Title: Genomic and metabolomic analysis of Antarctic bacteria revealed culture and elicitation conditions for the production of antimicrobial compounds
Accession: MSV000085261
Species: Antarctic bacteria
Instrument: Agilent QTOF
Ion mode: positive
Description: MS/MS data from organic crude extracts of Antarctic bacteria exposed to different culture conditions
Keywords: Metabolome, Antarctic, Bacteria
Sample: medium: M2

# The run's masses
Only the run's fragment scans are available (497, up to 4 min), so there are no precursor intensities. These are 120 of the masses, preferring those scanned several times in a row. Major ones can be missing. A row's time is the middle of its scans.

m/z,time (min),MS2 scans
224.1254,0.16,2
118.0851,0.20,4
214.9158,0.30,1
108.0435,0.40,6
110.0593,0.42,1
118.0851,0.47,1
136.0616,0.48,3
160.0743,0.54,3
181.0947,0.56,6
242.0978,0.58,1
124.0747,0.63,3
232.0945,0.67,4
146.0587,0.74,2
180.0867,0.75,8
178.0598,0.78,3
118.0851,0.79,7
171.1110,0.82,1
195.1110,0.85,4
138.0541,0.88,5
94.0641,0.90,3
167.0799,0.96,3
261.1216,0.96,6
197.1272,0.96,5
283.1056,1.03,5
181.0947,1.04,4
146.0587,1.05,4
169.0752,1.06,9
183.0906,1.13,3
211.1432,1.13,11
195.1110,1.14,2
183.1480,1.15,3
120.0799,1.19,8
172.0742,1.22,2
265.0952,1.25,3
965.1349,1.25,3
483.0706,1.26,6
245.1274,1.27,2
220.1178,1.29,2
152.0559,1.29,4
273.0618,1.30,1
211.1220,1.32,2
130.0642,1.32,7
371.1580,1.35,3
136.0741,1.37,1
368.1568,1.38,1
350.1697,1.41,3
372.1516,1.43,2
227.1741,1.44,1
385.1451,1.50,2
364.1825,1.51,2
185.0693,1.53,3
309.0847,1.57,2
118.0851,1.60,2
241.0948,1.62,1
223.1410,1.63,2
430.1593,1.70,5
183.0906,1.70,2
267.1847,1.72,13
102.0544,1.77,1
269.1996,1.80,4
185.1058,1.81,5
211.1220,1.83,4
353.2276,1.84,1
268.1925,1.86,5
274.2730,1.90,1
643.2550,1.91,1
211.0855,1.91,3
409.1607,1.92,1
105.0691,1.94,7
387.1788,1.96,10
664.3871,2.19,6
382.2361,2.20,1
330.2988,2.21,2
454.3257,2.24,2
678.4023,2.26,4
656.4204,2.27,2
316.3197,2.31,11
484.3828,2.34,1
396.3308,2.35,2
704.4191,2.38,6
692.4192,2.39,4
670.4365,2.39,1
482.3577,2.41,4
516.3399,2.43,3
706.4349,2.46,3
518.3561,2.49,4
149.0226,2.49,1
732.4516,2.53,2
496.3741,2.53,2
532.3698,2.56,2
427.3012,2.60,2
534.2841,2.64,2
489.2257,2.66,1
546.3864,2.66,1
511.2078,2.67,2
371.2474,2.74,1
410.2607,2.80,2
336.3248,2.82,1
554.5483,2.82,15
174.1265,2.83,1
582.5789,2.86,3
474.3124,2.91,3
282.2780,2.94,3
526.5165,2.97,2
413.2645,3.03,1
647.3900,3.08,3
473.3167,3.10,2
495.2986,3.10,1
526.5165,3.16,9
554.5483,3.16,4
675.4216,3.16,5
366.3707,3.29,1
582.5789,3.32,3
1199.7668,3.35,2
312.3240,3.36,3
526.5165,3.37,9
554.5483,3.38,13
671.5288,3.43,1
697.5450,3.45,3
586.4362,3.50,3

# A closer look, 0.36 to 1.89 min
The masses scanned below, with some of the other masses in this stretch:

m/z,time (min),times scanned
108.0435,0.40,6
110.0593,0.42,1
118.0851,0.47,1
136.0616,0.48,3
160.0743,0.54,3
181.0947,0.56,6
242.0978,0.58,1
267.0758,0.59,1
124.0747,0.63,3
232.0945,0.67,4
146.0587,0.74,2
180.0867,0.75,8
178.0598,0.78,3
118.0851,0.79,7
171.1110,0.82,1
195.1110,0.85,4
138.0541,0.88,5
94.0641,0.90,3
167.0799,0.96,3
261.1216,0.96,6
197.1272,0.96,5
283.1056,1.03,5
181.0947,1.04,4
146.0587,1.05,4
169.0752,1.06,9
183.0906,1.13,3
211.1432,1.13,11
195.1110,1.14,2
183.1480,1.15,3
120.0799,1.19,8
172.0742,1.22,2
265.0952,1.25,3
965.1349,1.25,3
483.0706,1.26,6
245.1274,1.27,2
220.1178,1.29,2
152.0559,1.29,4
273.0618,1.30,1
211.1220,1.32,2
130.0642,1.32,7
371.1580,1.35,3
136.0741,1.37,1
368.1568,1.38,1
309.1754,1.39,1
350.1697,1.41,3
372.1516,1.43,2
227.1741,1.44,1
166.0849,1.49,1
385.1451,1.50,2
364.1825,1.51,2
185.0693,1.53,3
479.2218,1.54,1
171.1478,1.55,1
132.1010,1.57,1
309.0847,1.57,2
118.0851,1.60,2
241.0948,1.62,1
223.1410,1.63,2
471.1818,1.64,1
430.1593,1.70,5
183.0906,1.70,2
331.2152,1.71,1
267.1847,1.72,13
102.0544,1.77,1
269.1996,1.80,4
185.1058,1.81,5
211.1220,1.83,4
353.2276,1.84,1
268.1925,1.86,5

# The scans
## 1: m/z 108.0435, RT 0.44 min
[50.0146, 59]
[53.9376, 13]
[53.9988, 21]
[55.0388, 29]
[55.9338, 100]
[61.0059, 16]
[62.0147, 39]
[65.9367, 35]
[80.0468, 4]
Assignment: Composition C6H6NO+; not identified further. This scan alone may not settle the call. Much of the strong signal is not assigned to this ion.

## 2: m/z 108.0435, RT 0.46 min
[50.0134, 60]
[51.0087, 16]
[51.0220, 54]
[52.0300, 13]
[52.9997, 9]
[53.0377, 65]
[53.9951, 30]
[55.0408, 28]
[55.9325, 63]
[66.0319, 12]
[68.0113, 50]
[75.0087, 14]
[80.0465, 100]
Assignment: C6H6NO+; most likely C6H5NO as [M+H]+. No structure assigned.
Peaks:
  51.0220 C4H3+ (C2H3NO lost)
  53.0377 C4H5+ (C2HNO lost)
  68.0113 C3H2NO+ (C3H4 lost)
Candidates for C6H5NO [M+H]+, with the chance of each:
  0.04 5-methylidenepyridin-2-one, C=C1C=CC(=O)N=C1
  0.03 Pyridine-3-carbaldehyde, O=Cc1cccnc1
  0.03 3-methylidenepyridin-2-one, C=C1C=CC=NC1=O
  0.90 not listed

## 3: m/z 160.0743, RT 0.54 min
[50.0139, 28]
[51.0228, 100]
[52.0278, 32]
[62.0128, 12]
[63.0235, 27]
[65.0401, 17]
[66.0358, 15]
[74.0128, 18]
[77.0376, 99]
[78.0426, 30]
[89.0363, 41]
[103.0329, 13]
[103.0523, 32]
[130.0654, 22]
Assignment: C10H10NO+; most likely C10H9NO as [M+H]+. No structure assigned. This scan alone may not settle the call.
Peaks:
  51.0228 C4H3+
  63.0235 C5H3+ (C5H7NO lost)
  77.0376 C6H5+ (C4H5NO lost)
  103.0523 C8H7+ (C2H3NO lost)
  130.0654 C9H8N+ (CH2O lost)
Candidates for C10H9NO [M+H]+, with the chance of each:
  0.09 2-Quinolinylmethanol, OCc1ccc2ccccc2n1
  0.05 3-methyl-quinolin-2-ol, Cc1cc2ccccc2nc1O
  0.03 quinolin-4-ylmethanol, OCc1ccnc2ccccc12
  0.83 not listed

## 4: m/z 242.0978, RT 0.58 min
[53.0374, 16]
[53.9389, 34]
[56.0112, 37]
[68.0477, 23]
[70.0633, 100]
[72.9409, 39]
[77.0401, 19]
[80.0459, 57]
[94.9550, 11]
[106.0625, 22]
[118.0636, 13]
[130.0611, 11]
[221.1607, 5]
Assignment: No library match. No confident formula. Mass differences fit C6H10O5 to 80.0459. Small ions: 70.0633 C4H8N+. Commonly read as 70.0633 (proline immonium), though other structures fit.

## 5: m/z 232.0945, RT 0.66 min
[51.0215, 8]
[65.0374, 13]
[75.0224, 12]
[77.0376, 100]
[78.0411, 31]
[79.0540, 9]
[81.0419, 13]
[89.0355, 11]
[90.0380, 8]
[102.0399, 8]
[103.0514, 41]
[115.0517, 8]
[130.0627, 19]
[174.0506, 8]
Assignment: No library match. No confident formula. Mass differences fit C5H7NO3 to 103.0514.

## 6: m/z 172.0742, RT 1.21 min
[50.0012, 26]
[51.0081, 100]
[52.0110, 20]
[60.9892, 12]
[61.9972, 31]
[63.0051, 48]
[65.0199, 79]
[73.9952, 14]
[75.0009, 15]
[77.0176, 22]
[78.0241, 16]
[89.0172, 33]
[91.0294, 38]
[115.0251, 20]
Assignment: Tentative composition C11H10NO+. This scan alone may not settle the call. Much of the strong signal is not assigned to this ion.

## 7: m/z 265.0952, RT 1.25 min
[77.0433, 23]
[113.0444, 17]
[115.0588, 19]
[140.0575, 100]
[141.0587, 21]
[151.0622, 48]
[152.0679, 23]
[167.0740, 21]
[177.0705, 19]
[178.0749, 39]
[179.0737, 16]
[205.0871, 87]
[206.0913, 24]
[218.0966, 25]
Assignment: C16H13N2O2+; most likely C16H12N2O2 as [M+H]+. No structure assigned. This scan alone may not settle the call.
Peaks:
  177.0705 C14H9+ (C2H4N2O2 lost)
Candidates for C16H12N2O2 [M+H]+, with the chance of each:
  0.17 Perlolyrine, OCc1ccc(-c2nccc3c2[nH]c2ccccc23)o1
  0.83 not listed

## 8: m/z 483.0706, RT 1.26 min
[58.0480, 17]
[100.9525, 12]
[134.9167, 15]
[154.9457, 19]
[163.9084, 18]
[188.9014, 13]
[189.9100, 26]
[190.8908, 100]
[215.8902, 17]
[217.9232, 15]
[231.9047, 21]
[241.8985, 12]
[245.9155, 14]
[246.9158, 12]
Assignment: Likely inorganic or metal-containing ion.

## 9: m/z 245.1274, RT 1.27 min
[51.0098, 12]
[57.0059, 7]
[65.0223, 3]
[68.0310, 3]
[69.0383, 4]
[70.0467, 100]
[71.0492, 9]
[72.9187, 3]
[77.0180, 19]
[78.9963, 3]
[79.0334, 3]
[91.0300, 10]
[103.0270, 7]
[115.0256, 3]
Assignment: Tentative composition C14H17N2O2+. This scan alone may not settle the call. Much of the strong signal is not assigned to this ion.

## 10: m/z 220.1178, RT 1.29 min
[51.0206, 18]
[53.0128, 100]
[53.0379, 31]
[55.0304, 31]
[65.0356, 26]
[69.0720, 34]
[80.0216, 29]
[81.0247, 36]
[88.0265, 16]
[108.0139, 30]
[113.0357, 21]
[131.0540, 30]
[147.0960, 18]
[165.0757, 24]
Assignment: Tentative composition C10H14N5O+. This scan alone may not settle the call. Much of the strong signal is not assigned to this ion.

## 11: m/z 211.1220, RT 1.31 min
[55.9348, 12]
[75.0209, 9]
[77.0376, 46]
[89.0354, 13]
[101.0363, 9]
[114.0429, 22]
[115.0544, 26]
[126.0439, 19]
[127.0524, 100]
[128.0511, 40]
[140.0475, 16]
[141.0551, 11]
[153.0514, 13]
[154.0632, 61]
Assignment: C14H15N2+; most likely C14H14N2 as [M+H]+. No structure assigned. This scan alone may not settle the call.
Peaks:
  77.0376 C6H5+
  115.0544 C9H7+ (C5H8N2 lost)
  127.0524 C10H7+ (C4H8N2 lost)
  140.0475 C10H6N+ (C4H9N lost)
  154.0632 C11H8N+ (C3H7N lost)

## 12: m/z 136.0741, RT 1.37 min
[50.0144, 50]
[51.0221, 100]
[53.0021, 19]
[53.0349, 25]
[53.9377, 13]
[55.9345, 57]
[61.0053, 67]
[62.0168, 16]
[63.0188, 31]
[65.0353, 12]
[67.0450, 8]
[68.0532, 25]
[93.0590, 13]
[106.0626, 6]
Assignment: Composition C8H10NO+; not identified further. This scan alone may not settle the call. Much of the strong signal is not assigned to this ion.

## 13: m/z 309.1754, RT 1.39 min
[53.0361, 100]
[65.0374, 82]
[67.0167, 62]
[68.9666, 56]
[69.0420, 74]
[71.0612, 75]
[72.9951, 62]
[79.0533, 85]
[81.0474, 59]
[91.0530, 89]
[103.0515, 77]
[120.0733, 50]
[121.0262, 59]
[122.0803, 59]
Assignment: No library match. No confident formula. Small ions: 122.0803 C4H12NO3+, 71.0612 C3H7N2+.

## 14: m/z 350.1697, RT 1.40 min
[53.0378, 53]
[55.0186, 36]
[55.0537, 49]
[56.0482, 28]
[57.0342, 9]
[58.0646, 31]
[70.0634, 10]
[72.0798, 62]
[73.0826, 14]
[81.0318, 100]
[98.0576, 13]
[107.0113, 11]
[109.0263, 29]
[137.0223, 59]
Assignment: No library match. Ranked ion formulas (unconfirmed): C17H24N3O5+ 0.28. Small ions: 72.0798 C4H10N+, 70.0634 C4H8N+, 58.0646 C3H8N+, 57.0342 C3H5O+, 56.0482 C3H6N+, 55.0537 C4H7+, 55.0186 C3H3O+.

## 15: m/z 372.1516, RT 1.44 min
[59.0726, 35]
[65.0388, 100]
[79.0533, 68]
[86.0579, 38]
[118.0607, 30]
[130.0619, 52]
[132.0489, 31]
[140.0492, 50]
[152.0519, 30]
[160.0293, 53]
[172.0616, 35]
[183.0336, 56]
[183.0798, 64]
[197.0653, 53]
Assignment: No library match. No confident formula. Small ions: 65.0388 C5H5+.

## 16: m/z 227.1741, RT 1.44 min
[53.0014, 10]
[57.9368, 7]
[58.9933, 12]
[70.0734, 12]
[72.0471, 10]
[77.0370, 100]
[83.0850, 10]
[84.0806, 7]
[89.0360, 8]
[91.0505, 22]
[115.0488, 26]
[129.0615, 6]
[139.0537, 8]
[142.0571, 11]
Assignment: C12H23N2O2+; most likely C12H22N2O2 as [M+H]+. No structure assigned. This scan alone may not settle the call.
Peaks:
  53.0014 C3HO+
  77.0370 C6H5+
  83.0850 C6H11+
  84.0806 C5H10N+
  91.0505 C2H7N2O2+
  115.0488 C4H7N2O2+
Candidates for C12H22N2O2 [M+H]+, with the chance of each:
  0.27 1-N,2-N-bis(prop-2-enoxy)cyclohexane-1,2-diamine, C=CCONC1CCCCC1NOCC=C
  0.03 1-(2-aminoethylamino)-2-cyclooct-2-yn-1-yloxyethanol, NCCNC(O)COC1C#CCCCCC1
  0.70 not listed

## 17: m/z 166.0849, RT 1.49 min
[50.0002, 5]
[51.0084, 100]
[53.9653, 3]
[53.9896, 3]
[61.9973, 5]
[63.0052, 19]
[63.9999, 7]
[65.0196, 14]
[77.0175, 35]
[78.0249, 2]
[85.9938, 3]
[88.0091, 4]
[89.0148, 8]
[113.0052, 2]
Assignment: Tentative composition C9H12NO2+. This scan alone may not settle the call. Much of the strong signal is not assigned to this ion.

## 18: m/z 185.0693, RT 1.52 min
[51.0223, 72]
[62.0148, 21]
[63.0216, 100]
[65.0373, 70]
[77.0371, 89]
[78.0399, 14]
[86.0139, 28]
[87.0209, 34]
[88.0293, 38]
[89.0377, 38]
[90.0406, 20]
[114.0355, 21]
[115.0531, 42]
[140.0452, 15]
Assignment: C11H9N2O+; most likely C11H8N2O as [M+H]+. No structure assigned.
Peaks:
  51.0223 C4H3+
  63.0216 C5H3+
  65.0373 C5H5+
  77.0371 C6H5+
  89.0377 C7H5+ (C4H4N2O lost)
  115.0531 C9H7+ (C2H2N2O lost)

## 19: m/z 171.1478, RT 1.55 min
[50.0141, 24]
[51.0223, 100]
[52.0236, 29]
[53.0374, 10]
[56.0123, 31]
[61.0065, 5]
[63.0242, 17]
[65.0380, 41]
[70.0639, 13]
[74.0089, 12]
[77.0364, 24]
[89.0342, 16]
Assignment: C9H19N2O+; most likely C9H18N2O as [M+H]+. No structure assigned.
Peaks:
  51.0223 C4H3+
  53.0374 C4H5+
  56.0123 C2H2NO+
  63.0242 C5H3+
  65.0380 C5H5+
  70.0639 C4H8N+

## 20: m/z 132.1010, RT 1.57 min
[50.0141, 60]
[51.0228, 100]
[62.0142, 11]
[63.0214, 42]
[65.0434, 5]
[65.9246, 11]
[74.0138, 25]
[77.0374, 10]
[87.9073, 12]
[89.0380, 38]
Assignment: Composition C6H14NO2+; not identified further. This scan alone may not settle the call.
Peaks:
  51.0228 C4H3+
  63.0214 C5H3+

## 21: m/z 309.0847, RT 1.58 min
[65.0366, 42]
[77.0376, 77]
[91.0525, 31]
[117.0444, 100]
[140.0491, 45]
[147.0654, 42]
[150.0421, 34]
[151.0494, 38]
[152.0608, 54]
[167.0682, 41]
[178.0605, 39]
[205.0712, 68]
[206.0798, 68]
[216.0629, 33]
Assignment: Tentative composition C17H13N2O4+.
Peaks:
  77.0376 C6H5+
  91.0525 C7H7+
  117.0444 C7H5N2+
  140.0491 C10H6N+
  151.0494 C7H7N2O2+
  216.0629 C12H10NO3+ (C5H3NO lost)
Candidates for C17H12N2O4 [M+H]+, with the chance of each:
  0.38 COC(=O)C1(O)c2ccccc2N=C2C(=O)c3ccccc3N21
  0.62 not listed

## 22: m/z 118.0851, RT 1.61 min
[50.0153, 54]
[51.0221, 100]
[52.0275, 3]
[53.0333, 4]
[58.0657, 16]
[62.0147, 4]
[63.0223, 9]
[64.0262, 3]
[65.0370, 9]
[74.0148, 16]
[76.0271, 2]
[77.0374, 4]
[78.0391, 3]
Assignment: Tentative composition C5H12NO2+.
Peaks:
  51.0221 C4H3+
  58.0657 C3H8N+ (C2H4O2 lost)
  65.0370 C5H5+ (2 H2O + NH3 lost)

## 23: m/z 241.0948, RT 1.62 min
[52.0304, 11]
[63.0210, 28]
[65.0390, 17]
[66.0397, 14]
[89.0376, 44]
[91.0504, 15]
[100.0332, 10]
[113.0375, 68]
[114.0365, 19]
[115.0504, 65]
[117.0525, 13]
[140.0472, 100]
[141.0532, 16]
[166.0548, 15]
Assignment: Tentative composition C14H13N2O2+. This scan alone may not settle the call.
Peaks:
  65.0390 C5H5+
  89.0376 C7H5+
  91.0504 C2H7N2O2+
  113.0375 C9H5+
  115.0504 C4H7N2O2+
Candidates for C14H12N2O2 [M+H]+, with the chance of each:
  0.21 CCOC(=O)c1cc2c(cn1)[nH]c1ccccc12
  0.03 ethyl (E)-2-cyano-3-(1H-indol-3-yl)prop-2-enoate, CCOC(=O)C(C#N)=Cc1c[nH]c2ccccc12
  0.76 not listed

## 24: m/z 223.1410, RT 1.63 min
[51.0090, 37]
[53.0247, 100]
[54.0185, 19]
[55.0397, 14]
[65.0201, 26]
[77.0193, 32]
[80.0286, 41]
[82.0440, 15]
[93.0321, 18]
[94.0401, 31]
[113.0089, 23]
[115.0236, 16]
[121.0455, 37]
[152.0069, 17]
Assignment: Tentative composition C12H19N2O2+. This scan alone may not settle the call. Much of the strong signal is not assigned to this ion.

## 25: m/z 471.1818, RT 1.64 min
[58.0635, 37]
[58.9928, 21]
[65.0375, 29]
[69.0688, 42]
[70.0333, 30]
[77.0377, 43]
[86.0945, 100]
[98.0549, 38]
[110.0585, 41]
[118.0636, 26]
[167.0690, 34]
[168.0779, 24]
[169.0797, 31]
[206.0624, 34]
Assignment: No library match. No confident formula. Small ions: 69.0688 C5H9+, 58.0635 C3H8N+.

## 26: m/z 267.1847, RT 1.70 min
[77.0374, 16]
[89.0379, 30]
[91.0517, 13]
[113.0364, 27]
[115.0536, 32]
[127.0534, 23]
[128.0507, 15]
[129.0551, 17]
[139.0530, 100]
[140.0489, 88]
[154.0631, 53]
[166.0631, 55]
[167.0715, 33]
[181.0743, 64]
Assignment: Probably not a sample metabolite as such: calcium adduct ion, CaC14H29NO+.

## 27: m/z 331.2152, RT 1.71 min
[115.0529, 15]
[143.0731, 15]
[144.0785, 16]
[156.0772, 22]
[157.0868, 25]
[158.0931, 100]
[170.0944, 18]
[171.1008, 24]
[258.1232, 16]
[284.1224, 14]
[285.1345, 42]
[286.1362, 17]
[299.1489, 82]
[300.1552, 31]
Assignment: Tentative composition C23H27N2+. This scan alone may not settle the call. Much of the strong signal is not assigned to this ion.

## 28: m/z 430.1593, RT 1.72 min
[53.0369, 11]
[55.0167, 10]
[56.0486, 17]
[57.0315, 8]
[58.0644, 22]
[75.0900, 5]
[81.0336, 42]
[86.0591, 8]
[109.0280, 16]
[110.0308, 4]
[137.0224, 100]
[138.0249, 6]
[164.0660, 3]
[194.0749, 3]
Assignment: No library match. Ranked ion formulas (unconfirmed): C21H24N3O7+ 0.32. Small ions: 86.0591 C4H8NO+, 58.0644 C3H8N+, 56.0486 C3H6N+, 55.0167 C3H3O+.

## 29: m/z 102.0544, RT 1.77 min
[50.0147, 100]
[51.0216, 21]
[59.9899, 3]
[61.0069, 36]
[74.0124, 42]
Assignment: Tentative composition C4H8NO2+.

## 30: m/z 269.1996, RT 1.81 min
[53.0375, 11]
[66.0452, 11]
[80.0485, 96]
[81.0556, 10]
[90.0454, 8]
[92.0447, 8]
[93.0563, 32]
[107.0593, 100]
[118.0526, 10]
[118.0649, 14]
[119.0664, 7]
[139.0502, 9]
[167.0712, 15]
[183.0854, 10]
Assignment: Likely 6PPD, CC(C)CC(C)Nc1ccc(Nc2ccccc2)cc1 (C18H24N2, [M+H]+).
Peaks:
  53.0375 C4H5+
  80.0485 C5H6N+
  107.0593 C6H7N2+
  118.0649 C8H8N+
Candidates for C18H24N2 [M+H]+, with the chance of each:
  0.86 6PPD, CC(C)CC(C)Nc1ccc(Nc2ccccc2)cc1
  0.04 4-N-hexan-2-yl-1-N-phenylbenzene-1,4-diamine, CCCCC(C)Nc1ccc(Nc2ccccc2)cc1
  0.10 not listed

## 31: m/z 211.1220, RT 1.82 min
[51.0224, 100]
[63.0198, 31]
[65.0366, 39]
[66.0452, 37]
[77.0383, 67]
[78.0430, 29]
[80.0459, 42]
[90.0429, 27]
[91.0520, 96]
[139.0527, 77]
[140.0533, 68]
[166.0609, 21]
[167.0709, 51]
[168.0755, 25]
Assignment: Composition C14H15N2+; not identified further. This scan alone may not settle the call. Much of the strong signal is not assigned to this ion.

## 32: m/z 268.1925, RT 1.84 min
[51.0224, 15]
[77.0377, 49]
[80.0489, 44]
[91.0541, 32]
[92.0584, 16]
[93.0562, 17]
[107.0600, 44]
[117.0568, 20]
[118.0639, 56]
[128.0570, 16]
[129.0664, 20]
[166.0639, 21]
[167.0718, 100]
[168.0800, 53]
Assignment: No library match. No confident formula. Small ions: 91.0541 C7H7+. Commonly read as 91.0541 (benzyl or tropylium), though other structures fit.

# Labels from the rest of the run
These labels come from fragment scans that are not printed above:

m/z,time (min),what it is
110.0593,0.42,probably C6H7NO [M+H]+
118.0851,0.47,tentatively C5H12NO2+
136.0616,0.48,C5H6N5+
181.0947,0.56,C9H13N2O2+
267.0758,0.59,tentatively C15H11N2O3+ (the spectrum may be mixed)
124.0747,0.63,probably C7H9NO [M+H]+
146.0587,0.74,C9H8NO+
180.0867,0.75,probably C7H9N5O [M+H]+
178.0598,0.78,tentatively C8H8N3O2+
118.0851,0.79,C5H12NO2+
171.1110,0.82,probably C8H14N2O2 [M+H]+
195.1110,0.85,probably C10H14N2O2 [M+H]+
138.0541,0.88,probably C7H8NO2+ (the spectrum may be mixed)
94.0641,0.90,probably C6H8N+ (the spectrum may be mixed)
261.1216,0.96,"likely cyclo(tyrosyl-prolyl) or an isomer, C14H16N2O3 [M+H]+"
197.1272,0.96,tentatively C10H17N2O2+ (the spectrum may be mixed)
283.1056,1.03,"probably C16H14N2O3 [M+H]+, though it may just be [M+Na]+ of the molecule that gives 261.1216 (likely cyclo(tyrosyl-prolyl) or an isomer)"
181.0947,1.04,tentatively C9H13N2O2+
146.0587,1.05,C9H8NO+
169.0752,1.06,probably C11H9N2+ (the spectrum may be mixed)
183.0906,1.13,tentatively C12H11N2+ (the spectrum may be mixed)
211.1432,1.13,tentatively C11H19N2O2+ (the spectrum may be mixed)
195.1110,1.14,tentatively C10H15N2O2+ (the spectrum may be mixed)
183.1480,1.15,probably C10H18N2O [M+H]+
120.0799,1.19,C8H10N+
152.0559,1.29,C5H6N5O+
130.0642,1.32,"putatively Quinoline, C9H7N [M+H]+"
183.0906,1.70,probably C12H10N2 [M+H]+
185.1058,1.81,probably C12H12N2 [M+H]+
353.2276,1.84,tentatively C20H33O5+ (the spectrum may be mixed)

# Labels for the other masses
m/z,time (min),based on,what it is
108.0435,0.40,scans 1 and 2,probably C6H5NO [M+H]+
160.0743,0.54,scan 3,probably C10H9NO [M+H]+
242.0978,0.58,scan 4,unknown
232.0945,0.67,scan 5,unknown
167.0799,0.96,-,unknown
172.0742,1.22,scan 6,tentatively C11H10NO+ (the spectrum may be mixed)
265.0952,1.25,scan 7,probably C16H12N2O2 [M+H]+
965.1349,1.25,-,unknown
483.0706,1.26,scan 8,probably an inorganic or metal-containing ion
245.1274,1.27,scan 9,tentatively C14H17N2O2+ (the spectrum may be mixed)
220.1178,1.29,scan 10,tentatively C10H14N5O+ (the spectrum may be mixed)
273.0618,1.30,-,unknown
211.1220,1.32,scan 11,probably C14H14N2 [M+H]+
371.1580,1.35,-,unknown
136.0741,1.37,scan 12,probably C8H10NO+ (the spectrum may be mixed)
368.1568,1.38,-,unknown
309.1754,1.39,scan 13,unknown
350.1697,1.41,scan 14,unknown
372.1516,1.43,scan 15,unknown
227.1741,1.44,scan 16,probably C12H22N2O2 [M+H]+
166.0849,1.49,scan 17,tentatively C9H12NO2+ (the spectrum may be mixed)
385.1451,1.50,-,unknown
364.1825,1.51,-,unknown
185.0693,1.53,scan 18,probably C11H8N2O [M+H]+
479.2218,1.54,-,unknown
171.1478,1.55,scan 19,probably C9H18N2O [M+H]+
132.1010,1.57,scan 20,probably C6H14NO2+
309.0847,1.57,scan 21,tentatively C17H13N2O4+
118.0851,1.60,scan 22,tentatively C5H12NO2+
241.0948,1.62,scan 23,tentatively C14H13N2O2+
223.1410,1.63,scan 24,tentatively C12H19N2O2+ (the spectrum may be mixed)
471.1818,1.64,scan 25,unknown
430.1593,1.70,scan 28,unknown
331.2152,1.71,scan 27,tentatively C23H27N2+ (the spectrum may be mixed)
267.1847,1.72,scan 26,probably a calcium adduct ion
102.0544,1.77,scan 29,tentatively C4H8NO2+
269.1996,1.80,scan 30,"likely 6PPD, C18H24N2 [M+H]+, usually a lab contaminant"
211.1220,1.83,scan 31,probably C14H15N2+ (the spectrum may be mixed)
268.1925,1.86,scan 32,unknown